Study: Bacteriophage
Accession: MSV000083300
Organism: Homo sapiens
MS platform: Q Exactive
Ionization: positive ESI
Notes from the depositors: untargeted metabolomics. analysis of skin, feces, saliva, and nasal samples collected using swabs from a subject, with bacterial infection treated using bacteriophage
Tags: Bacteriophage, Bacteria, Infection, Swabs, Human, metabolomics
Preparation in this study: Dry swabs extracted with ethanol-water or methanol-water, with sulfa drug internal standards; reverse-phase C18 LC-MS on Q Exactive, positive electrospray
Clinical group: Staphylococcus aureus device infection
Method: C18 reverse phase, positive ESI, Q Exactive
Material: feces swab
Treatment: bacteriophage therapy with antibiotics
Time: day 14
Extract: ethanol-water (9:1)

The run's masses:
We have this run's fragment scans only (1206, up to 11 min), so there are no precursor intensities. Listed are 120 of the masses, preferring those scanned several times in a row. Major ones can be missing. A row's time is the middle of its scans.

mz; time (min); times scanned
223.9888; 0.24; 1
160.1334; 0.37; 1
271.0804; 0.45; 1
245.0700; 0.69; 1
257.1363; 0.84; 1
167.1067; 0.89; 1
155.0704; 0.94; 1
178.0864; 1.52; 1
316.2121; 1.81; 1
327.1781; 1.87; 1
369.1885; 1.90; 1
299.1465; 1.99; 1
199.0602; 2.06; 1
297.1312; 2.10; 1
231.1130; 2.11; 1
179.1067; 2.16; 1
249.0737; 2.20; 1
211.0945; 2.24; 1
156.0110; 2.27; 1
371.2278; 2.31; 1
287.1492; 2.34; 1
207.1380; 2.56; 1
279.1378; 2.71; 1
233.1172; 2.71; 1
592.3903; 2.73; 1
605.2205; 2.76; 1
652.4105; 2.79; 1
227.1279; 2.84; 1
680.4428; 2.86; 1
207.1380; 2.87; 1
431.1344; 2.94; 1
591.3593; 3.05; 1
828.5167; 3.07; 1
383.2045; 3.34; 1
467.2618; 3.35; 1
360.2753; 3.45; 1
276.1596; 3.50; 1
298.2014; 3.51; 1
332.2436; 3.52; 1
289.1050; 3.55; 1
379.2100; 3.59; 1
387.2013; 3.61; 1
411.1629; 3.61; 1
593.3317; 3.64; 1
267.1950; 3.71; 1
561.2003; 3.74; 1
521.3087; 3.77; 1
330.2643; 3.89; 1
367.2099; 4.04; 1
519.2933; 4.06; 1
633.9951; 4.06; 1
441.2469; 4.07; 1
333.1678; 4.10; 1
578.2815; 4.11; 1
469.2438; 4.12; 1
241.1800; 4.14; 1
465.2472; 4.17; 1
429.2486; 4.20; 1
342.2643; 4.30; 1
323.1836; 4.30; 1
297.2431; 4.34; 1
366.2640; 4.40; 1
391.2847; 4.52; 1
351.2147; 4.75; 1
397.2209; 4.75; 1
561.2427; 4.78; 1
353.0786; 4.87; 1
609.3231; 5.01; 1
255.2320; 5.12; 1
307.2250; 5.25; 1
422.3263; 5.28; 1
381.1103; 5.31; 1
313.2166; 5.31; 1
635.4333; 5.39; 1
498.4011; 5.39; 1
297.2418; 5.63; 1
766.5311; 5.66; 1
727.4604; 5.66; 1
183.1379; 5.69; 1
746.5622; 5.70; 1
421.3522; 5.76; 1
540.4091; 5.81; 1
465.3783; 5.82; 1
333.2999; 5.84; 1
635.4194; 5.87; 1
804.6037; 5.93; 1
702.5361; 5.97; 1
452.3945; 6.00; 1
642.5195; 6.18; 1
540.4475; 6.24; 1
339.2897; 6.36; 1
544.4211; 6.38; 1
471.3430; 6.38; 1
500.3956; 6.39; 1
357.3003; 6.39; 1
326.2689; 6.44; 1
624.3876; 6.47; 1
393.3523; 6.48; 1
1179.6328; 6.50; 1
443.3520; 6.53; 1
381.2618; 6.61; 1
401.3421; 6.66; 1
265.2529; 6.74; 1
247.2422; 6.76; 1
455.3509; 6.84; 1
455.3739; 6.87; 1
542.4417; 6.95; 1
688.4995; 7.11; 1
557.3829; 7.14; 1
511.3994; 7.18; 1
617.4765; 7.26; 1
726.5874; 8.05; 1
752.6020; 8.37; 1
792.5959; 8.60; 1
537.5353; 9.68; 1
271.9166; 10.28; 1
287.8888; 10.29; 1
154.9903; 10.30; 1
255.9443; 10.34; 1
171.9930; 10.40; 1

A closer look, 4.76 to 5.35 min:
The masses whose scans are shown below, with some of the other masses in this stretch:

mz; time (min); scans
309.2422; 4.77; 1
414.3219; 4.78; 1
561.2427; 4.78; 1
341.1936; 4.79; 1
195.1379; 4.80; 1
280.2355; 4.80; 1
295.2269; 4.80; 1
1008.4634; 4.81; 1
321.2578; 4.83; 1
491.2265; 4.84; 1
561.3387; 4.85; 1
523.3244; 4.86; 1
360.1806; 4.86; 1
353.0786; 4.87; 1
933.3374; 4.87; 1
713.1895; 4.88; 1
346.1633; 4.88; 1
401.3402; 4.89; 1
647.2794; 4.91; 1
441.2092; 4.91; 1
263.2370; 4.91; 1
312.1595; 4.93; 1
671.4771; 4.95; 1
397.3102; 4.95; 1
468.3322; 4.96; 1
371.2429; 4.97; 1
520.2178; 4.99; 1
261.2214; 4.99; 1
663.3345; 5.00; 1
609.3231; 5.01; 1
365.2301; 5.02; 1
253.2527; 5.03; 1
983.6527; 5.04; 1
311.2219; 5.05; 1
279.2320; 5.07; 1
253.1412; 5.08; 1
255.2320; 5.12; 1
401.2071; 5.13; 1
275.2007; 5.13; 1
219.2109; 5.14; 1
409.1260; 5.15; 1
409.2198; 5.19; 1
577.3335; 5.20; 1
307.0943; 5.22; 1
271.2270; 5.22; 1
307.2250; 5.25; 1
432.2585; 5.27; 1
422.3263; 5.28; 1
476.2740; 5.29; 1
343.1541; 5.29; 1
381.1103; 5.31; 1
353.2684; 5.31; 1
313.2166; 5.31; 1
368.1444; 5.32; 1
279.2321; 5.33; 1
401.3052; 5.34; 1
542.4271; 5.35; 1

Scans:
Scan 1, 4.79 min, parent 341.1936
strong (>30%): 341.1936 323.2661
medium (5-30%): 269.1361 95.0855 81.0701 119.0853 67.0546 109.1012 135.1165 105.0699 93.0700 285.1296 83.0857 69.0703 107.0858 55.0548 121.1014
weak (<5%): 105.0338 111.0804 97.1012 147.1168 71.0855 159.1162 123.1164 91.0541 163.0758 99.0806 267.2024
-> Ion C16H30NaO6+, likely [M+Na]+ of C16H30O6; structure open. A better scan would help confirm this.
Assigned peaks:
  55.0548: C4H7+
  67.0546: C5H7+
  69.0703: C5H9+
  71.0855: C5H11+
  81.0701: C6H9+
  83.0857: C6H11+
  91.0541: C7H7+
  93.0700: C7H9+
  95.0855: C7H11+
  97.1012: C7H13+
  99.0806: C6H11O+
  105.0338: C7H5O+
  105.0699: C8H9+
  107.0858: C8H11+
  109.1012: C8H13+
  111.0804: C7H11O+
  119.0853: C9H11+
  121.1014: C9H13+
  123.1164: C9H15+
  135.1165: C10H15+
  147.1168: C11H15+
  159.1162: C12H15+
  163.0758: C10H11O2+
  269.1361: C12H22NaO5+ (loss of C4H8O)
  341.1936: C16H30NaO6+ precursor

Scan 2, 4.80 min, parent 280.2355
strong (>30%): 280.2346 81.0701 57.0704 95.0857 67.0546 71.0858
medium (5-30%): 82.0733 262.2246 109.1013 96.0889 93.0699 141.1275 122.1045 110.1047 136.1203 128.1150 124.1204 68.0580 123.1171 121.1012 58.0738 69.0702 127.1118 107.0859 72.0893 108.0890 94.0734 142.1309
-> Neutral losses: H2O to 262.2246. Small ions: 141.1275 C9H17O+, 127.1118 C8H15O+, 71.0858 C5H11+, 69.0702 C5H9+, 67.0546 C5H7+, 57.0704 C4H9+. Formula: undetermined. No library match.

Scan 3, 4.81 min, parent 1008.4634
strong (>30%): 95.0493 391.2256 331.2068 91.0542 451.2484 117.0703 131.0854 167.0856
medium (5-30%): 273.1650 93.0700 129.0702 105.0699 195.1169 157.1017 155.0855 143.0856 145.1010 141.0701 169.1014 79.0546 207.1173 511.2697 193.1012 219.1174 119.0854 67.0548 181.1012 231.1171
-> Small ions: 169.1014 C13H13+, 157.1017 C12H13+, 155.0855 C12H11+, 145.1010 C11H13+, 143.0856 C11H11+, 141.0701 C11H9+, 131.0854 C10H11+, 129.0702 C10H9+, 119.0854 C9H11+, 117.0703 C9H9+, 105.0699 C8H9+, 95.0493 C6H7O+, 93.0700 C7H9+, 91.0542 C7H7+, 79.0546 C6H7+, 67.0548 C5H7+. Formula: undetermined. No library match.

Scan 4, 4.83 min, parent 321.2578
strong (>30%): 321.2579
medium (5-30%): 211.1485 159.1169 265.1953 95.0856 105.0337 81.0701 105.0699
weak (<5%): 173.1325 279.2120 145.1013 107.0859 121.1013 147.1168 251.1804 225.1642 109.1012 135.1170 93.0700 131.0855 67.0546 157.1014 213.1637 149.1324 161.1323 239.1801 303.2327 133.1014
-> Best ion formula, uncertain: C24H33+. A better scan would help confirm this.
Assigned peaks:
  67.0546: C5H7+
  81.0701: C6H9+
  93.0700: C7H9+
  95.0856: C7H11+
  105.0699: C8H9+
  107.0859: C8H11+
  109.1012: C8H13+
  121.1013: C9H13+
  131.0855: C10H11+
  133.1014: C10H13+
  135.1170: C10H15+
  145.1013: C11H13+
  147.1168: C11H15+
  149.1324: C11H17+
  157.1014: C12H13+
  159.1169: C12H15+
  161.1323: C12H17+
  173.1325: C13H17+
  211.1485: C16H19+
  213.1637: C16H21+
  225.1642: C17H21+ (loss of C7H12)
  239.1801: C18H23+ (loss of C6H10)
  251.1804: C19H23+ (loss of C5H10)
  265.1953: C20H25+ (loss of C4H8)
  321.2579: C24H33+ precursor
Possible structures for C24H36O2 [M+H-2H2O]+ (probability):
  CC12CCC(O)CC1=CC(O)C1C2CCC2(C)C(C3=CCCC3)CCC12, p=0.26
  CC#CC(C)(O)C1CCC2C3CC=C4CC(O)CCC4(C)C3CCC21C, p=0.05
  CC12CCC(C3=CCCC3)CC1=CC(O)C1C2CCC2(C)C(O)CCC12, p=0.05
  C=CCC1(O)CC2C3CC=C4CC(O)CCC4(C)C3CCC2(C)C1=CC, p=0.03
  other, p=0.61

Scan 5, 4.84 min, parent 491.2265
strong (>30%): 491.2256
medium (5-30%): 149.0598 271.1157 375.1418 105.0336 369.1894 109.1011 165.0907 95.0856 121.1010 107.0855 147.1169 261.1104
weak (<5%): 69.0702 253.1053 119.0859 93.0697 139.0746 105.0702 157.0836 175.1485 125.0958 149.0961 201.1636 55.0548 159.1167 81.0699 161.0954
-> Ion C24H36NaO9+, likely [M+Na]+ of C24H36O9; structure open. Likely class: Benzene and substituted derivatives.
Assigned peaks:
  55.0548: C4H7+
  69.0702: C5H9+
  81.0699: C6H9+
  93.0697: C7H9+
  95.0856: C7H11+
  105.0336: C7H5O+
  105.0702: C8H9+
  107.0855: C8H11+
  109.1011: C8H13+
  119.0859: C9H11+
  121.1010: C9H13+
  125.0958: C8H13O+
  139.0746: C8H11O2+
  147.1169: C11H15+
  149.0598: C9H9O2+
  149.0961: C10H13O+
  157.0836: C6H14NaO3+
  159.1167: C12H15+
  161.0954: C11H13O+
  165.0907: C10H13O2+
  175.1485: C13H19+
  201.1636: C15H21+
  253.1053: C11H18NaO5+
  261.1104: C13H18NaO4+
  271.1157: C11H20NaO6+
  369.1894: C17H30NaO7+
  375.1418: C18H24NaO7+
  491.2256: C24H36NaO9+ precursor

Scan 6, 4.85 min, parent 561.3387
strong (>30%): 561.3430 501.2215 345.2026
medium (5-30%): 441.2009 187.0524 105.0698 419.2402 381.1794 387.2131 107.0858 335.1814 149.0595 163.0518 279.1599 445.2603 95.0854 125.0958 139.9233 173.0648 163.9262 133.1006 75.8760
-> Best ion formula, uncertain: C30H50NaO8+. A better scan would help confirm this.

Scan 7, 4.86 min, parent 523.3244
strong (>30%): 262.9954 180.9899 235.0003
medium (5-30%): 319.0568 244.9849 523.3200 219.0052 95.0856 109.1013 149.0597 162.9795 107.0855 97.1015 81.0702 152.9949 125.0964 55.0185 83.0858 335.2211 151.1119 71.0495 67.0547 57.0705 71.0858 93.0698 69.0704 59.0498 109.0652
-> Small ions: 151.1119 C10H15O+, 125.0964 C8H13O+, 109.1013 C8H13+, 109.0652 C7H9O+, 107.0855 C8H11+, 97.1015 C7H13+, 95.0856 C7H11+, 93.0698 C7H9+, 83.0858 C6H11+, 81.0702 C6H9+, 71.0858 C5H11+, 71.0495 C4H7O+, 69.0704 C5H9+, 67.0547 C5H7+, 57.0705 C4H9+. Tentative formulas, best first: C27H48NaO8+, score 0.25. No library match.

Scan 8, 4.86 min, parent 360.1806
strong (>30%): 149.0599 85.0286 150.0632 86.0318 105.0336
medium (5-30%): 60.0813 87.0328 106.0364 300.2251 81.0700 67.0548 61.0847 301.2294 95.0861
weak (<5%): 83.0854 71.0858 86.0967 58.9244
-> Best ion formula, uncertain: C20H26NO5+. A better scan would help confirm this.
Assigned peaks:
  60.0813: C3H10N+
  67.0548: C5H7+
  71.0858: C5H11+
  81.0700: C6H9+
  83.0854: C6H11+
  85.0286: C4H5O2+
  95.0861: C7H11+
  105.0336: C7H5O+
  149.0599: C9H9O2+

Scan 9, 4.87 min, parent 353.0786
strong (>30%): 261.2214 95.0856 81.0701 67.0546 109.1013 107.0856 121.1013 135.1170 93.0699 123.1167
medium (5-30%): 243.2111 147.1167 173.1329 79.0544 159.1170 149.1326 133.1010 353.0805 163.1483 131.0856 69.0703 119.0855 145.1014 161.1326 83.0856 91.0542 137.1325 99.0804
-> Small ions: 173.1329 C13H17+, 161.1326 C12H17+, 159.1170 C12H15+, 149.1326 C11H17+, 147.1167 C11H15+, 145.1014 C11H13+, 137.1325 C10H17+, 135.1170 C10H15+, 133.1010 C10H13+, 131.0856 C10H11+, 123.1167 C9H15+, 121.1013 C9H13+, 119.0855 C9H11+, 109.1013 C8H13+, 107.0856 C8H11+, 99.0804 C6H11O+, 95.0856 C7H11+, 93.0699 C7H9+, 91.0542 C7H7+, 83.0856 C6H11+, 81.0701 C6H9+, 79.0544 C6H7+, 69.0703 C5H9+, 67.0546 C5H7+. Formula: undetermined. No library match.

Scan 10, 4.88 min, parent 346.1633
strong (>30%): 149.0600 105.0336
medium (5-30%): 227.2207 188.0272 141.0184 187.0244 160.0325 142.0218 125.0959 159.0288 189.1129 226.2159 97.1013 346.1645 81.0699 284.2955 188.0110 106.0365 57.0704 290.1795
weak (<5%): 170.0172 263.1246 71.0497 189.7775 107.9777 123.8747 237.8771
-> Best ion formula, uncertain: C19H24NO5+.
Assigned peaks:
  57.0704: C4H9+
  71.0497: C4H7O+
  81.0699: C6H9+
  97.1013: C7H13+
  105.0336: C7H5O+
  125.0959: C8H13O+
  141.0184: C6H5O4+
  149.0600: C9H9O2+
  159.0288: C6H7O5+
  189.1129: C9H17O4+
  346.1645: C19H24NO5+ precursor
Possible structures for C19H20O5 [M+NH4]+ (probability):
  3-(2-benzoyloxyethoxy)propyl benzoate, O=C(OCCCOCCOC(=O)c1ccccc1)c1ccccc1, p=0.37
  2-(2-benzoyloxypropoxy)ethyl benzoate, CC(COCCOC(=O)c1ccccc1)OC(=O)c1ccccc1, p=0.20
  2-(1-benzoyloxypropan-2-yloxy)ethyl benzoate, CC(COC(=O)c1ccccc1)OCCOC(=O)c1ccccc1, p=0.05
  other, p=0.38

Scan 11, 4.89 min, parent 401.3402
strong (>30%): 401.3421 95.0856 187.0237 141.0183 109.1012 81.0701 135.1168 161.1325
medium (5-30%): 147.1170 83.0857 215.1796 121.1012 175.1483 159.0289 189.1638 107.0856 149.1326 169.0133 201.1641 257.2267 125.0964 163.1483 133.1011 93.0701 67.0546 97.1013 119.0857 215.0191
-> Best ion formula, uncertain: C27H45O2+. Another ion of the same compound would help confirm this.
Assigned peaks:
  67.0546: C5H7+
  81.0701: C6H9+
  83.0857: C6H11+
  93.0701: C7H9+
  95.0856: C7H11+
  97.1013: C7H13+
  107.0856: C8H11+
  109.1012: C8H13+
  119.0857: C9H11+
  121.1012: C9H13+
  125.0964: C8H13O+
  133.1011: C10H13+
  135.1168: C10H15+
  147.1170: C11H15+
  149.1326: C11H17+
  161.1325: C12H17+
  163.1483: C12H19+
  175.1483: C13H19+
  189.1638: C14H21+
  201.1641: C15H21+
  215.1796: C16H23+
  257.2267: C19H29+
  401.3421: C27H45O2+ precursor

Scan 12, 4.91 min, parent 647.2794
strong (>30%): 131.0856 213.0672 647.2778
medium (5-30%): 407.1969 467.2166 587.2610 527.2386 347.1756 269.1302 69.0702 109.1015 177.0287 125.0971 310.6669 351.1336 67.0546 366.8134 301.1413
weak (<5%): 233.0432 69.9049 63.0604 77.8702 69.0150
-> Neutral losses: C6H12O6 to 467.2166. Small ions: 131.0856 C10H11+, 109.1015 C8H13+, 69.0702 C5H9+, 67.0546 C5H7+. Formula: undetermined. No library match.

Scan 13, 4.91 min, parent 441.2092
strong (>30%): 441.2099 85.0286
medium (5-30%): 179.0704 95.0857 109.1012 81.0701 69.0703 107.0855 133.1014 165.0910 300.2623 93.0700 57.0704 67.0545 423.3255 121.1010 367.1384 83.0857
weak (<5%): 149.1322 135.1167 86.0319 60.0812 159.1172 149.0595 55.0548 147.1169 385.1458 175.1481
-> Best ion formula, uncertain: C20H34NaO9+. A better scan would help confirm this.
Assigned peaks:
  55.0548: C4H7+
  57.0704: C4H9+
  67.0545: C5H7+
  69.0703: C5H9+
  81.0701: C6H9+
  83.0857: C6H11+
  85.0286: C4H5O2+
  93.0700: C7H9+
  95.0857: C7H11+
  107.0855: C8H11+
  109.1012: C8H13+
  121.1010: C9H13+
  133.1014: C10H13+
  135.1167: C10H15+
  147.1169: C11H15+
  149.0595: C9H9O2+
  149.1322: C11H17+
  159.1172: C12H15+
  165.0910: C10H13O2+
  175.1481: C13H19+
  179.0704: C10H11O3+
  441.2099: C20H34NaO9+ precursor

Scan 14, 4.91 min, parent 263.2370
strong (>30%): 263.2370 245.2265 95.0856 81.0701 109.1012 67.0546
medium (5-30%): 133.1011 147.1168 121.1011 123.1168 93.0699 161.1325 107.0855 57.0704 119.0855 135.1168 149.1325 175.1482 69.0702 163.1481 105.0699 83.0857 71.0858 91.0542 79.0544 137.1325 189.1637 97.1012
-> Composition C18H31O+; not identified further. Likely class: Fatty Acyls.
Assigned peaks:
  57.0704: C4H9+
  67.0546: C5H7+
  69.0702: C5H9+
  71.0858: C5H11+
  79.0544: C6H7+
  81.0701: C6H9+
  83.0857: C6H11+
  91.0542: C7H7+
  93.0699: C7H9+
  95.0856: C7H11+
  97.1012: C7H13+
  105.0699: C8H9+
  107.0855: C8H11+
  109.1012: C8H13+
  119.0855: C9H11+
  121.1011: C9H13+
  123.1168: C9H15+
  133.1011: C10H13+
  135.1168: C10H15+
  137.1325: C10H17+
  147.1168: C11H15+
  149.1325: C11H17+
  161.1325: C12H17+
  163.1481: C12H19+
  175.1482: C13H19+ (loss of C5H12O)
  189.1637: C14H21+ (loss of C4H10O)
  245.2265: C18H29+ (loss of H2O)
  263.2370: C18H31O+ precursor

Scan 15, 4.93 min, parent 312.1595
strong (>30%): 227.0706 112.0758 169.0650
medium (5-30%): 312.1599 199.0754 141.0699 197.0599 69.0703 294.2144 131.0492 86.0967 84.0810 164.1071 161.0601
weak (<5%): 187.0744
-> [M+H]+ of C19H21NO3, probably Piperettine, O=C(C=CC=CC=Cc1ccc2c(c1)OCO2)N1CCCCC1.
Assigned peaks:
  69.0703: C5H9+
  84.0810: C5H10N+ tetrahydropyridinium (piperidine type)
  86.0967: C5H12N+ from *N1CCCCC1
  112.0758: C6H10NO+ from *C(=O)N1CCCCC1
  131.0492: C9H7O+
  141.0699: C11H9+
  161.0601: C10H9O2+
  164.1071: C10H14NO+ from *C=CC=CC(=O)N1CCCCC1
  169.0650: C12H9O+
  197.0599: C13H9O2+
  199.0754: C13H11O2+ from *C=CC=CC=Cc1ccc2c(c1)OCO2
  227.0706: C14H11O3+ from *C(=O)C=CC=CC=Cc1ccc2c(c1)OCO2
  312.1599: C19H22NO3+ precursor
Possible structures for C19H21NO3 [M+H]+ (probability):
  Piperettine, O=C(C=CC=CC=Cc1ccc2c(c1)OCO2)N1CCCCC1, p=0.71
  other, p=0.29

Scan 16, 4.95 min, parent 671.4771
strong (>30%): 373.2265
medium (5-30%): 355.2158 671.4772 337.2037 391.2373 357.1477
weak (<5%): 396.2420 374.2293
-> Tentative formulas, best first: C36H68N2O7P+, score 0.10. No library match.

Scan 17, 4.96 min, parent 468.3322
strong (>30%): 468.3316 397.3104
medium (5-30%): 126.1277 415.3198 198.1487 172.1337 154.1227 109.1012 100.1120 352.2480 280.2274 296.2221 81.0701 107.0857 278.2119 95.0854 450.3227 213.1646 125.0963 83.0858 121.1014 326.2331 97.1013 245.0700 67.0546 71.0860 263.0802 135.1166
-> Best ion formula, uncertain: C26H46NO6+.
Assigned peaks:
  67.0546: C5H7+
  71.0860: C5H11+
  81.0701: C6H9+
  83.0858: C6H11+
  95.0854: C7H11+
  97.1013: C7H13+
  100.1120: C6H14N+
  107.0857: C8H11+
  109.1012: C8H13+
  121.1014: C9H13+
  125.0963: C8H13O+
  126.1277: C8H16N+
  135.1166: C10H15+
  154.1227: C9H16NO+
  172.1337: C9H18NO2+
  198.1487: C11H20NO2+
  213.1646: C16H21+
  278.2119: C17H28NO2+
  280.2274: C17H30NO2+
  296.2221: C17H30NO3+
  326.2331: C18H32NO4+
  352.2480: C20H34NO4+
  450.3227: C26H44NO5+ (loss of H2O)
  468.3316: C26H46NO6+ precursor

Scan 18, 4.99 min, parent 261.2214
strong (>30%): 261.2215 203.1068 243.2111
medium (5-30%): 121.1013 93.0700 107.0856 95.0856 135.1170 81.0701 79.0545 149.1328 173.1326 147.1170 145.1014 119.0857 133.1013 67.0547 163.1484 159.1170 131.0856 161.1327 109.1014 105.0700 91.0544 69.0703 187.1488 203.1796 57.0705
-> Composition C18H29O+; not identified further. Likely class: Fatty Acyls.
Assigned peaks:
  57.0705: C4H9+
  67.0547: C5H7+
  69.0703: C5H9+
  79.0545: C6H7+
  81.0701: C6H9+
  91.0544: C7H7+
  93.0700: C7H9+
  95.0856: C7H11+
  105.0700: C8H9+
  107.0856: C8H11+
  109.1014: C8H13+
  119.0857: C9H11+
  121.1013: C9H13+
  131.0856: C10H11+
  133.1013: C10H13+
  135.1170: C10H15+
  145.1014: C11H13+
  147.1170: C11H15+
  149.1328: C11H17+
  159.1170: C12H15+
  161.1327: C12H17+
  163.1484: C12H19+ (loss of C6H10O)
  173.1326: C13H17+ (loss of C5H12O)
  187.1488: C14H19+ (loss of C4H10O)
  203.1796: C15H23+ (loss of C3H6O)
  243.2111: C18H27+ (loss of H2O)
  261.2215: C18H29O+ precursor

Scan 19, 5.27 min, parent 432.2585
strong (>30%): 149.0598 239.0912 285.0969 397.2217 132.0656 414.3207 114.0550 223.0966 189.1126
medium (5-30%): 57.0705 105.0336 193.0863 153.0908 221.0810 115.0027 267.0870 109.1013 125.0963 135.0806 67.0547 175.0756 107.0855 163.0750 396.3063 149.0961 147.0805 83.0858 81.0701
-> Neutral losses: H2O + NH3 to 397.2217. Small ions: 149.0961 C10H13O+, 135.0806 C9H11O+, 132.0656 C5H10NO3+, 125.0963 C8H13O+, 115.0027 C4H3O4+, 114.0550 C5H8NO2+, 109.1013 C8H13+, 107.0855 C8H11+, 83.0858 C6H11+, 81.0701 C6H9+, 67.0547 C5H7+. Formula: undetermined. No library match.

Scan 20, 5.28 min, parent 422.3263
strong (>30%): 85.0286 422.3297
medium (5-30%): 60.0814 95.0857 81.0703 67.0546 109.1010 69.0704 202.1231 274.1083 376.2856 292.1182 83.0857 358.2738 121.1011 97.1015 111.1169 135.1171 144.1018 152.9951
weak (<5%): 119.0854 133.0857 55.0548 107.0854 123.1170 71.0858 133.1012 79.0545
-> Tentative formulas, best first: C25H44NO4+, score 0.87. Under C25H44NO4+: fragment formulas: 376.2856 C23H38NO3+, 358.2738 C23H36NO2+, 202.1231 C13H16NO+, 144.1018 C7H14NO2+, 135.1171 C10H15+, 123.1170 C9H15+, 121.1011 C9H13+, 119.0854 C9H11+, 111.1169 C8H15+, 109.1010 C8H13+, 107.0854 C8H11+, 97.1015 C7H13+, 95.0857 C7H11+, 85.0286 C4H5O2+, 83.0857 C6H11+, 81.0703 C6H9+, 69.0704 C5H9+, 67.0546 C5H7+, 60.0814 C3H10N+, 55.0548 C4H7+. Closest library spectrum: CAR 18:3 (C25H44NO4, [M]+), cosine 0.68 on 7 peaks; too weak to name it.

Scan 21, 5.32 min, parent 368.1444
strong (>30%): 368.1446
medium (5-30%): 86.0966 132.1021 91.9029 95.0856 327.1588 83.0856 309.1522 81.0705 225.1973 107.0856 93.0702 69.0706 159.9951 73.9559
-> Small ions: 132.1021 C6H14NO2+, 107.0856 C8H11+, 95.0856 C7H11+, 93.0702 C7H9+, 86.0966 C5H12N+, 83.0856 C6H11+, 81.0705 C6H9+. Formula: undetermined. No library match.

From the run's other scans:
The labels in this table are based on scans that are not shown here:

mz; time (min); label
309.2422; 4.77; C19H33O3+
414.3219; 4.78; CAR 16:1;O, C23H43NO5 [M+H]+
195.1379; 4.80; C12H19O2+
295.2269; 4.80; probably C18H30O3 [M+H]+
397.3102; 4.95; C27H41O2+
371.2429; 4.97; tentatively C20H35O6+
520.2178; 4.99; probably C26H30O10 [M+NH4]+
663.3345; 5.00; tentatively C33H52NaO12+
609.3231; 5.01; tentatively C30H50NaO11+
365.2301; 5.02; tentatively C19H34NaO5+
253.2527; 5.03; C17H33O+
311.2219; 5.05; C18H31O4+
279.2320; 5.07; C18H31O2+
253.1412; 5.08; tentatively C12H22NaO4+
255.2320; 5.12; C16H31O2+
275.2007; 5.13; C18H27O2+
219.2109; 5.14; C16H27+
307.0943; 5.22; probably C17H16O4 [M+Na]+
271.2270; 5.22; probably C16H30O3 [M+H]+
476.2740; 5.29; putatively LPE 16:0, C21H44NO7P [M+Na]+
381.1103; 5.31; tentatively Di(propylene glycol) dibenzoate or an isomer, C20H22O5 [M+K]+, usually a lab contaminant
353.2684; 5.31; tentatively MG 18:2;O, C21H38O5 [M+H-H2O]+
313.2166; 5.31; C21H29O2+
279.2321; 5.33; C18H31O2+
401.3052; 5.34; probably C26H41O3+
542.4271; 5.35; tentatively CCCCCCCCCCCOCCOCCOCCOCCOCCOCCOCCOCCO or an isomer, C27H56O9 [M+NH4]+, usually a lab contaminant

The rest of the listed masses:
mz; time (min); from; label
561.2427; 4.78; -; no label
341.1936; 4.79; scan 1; probably C16H30O6 [M+Na]+
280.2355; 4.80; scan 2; no label
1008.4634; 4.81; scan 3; no label
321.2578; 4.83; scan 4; tentatively C24H33+
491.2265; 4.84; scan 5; probably C24H36O9 [M+Na]+
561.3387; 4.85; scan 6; tentatively C30H50NaO8+
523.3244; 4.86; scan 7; no label
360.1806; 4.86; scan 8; tentatively C20H26NO5+
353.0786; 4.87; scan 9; no label
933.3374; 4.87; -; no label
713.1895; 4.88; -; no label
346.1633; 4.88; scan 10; tentatively C19H24NO5+
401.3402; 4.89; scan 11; tentatively C27H45O2+
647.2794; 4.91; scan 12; no label
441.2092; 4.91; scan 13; tentatively C20H34NaO9+
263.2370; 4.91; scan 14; C18H31O+
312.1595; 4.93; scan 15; likely Piperettine, C19H21NO3 [M+H]+
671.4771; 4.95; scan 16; no label
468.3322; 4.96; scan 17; tentatively C26H46NO6+
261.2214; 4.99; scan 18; C18H29O+
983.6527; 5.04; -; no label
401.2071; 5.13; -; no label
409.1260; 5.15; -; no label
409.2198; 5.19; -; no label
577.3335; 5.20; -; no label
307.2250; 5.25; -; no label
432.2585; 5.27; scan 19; no label
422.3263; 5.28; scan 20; no label
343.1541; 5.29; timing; probably [M+H]+ of the molecule that gives 381.1103 (tentatively Di(propylene glycol) dibenzoate or an isomer), usually a lab contaminant
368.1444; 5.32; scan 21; no label

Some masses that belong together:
- At 5.31 min, 2 masses probably come from one molecule, tentatively Di(propylene glycol) dibenzoate or an isomer (C20H22O5), usually a lab contaminant: 381.1103 [M+K]+ and 343.1541 [M+H]+.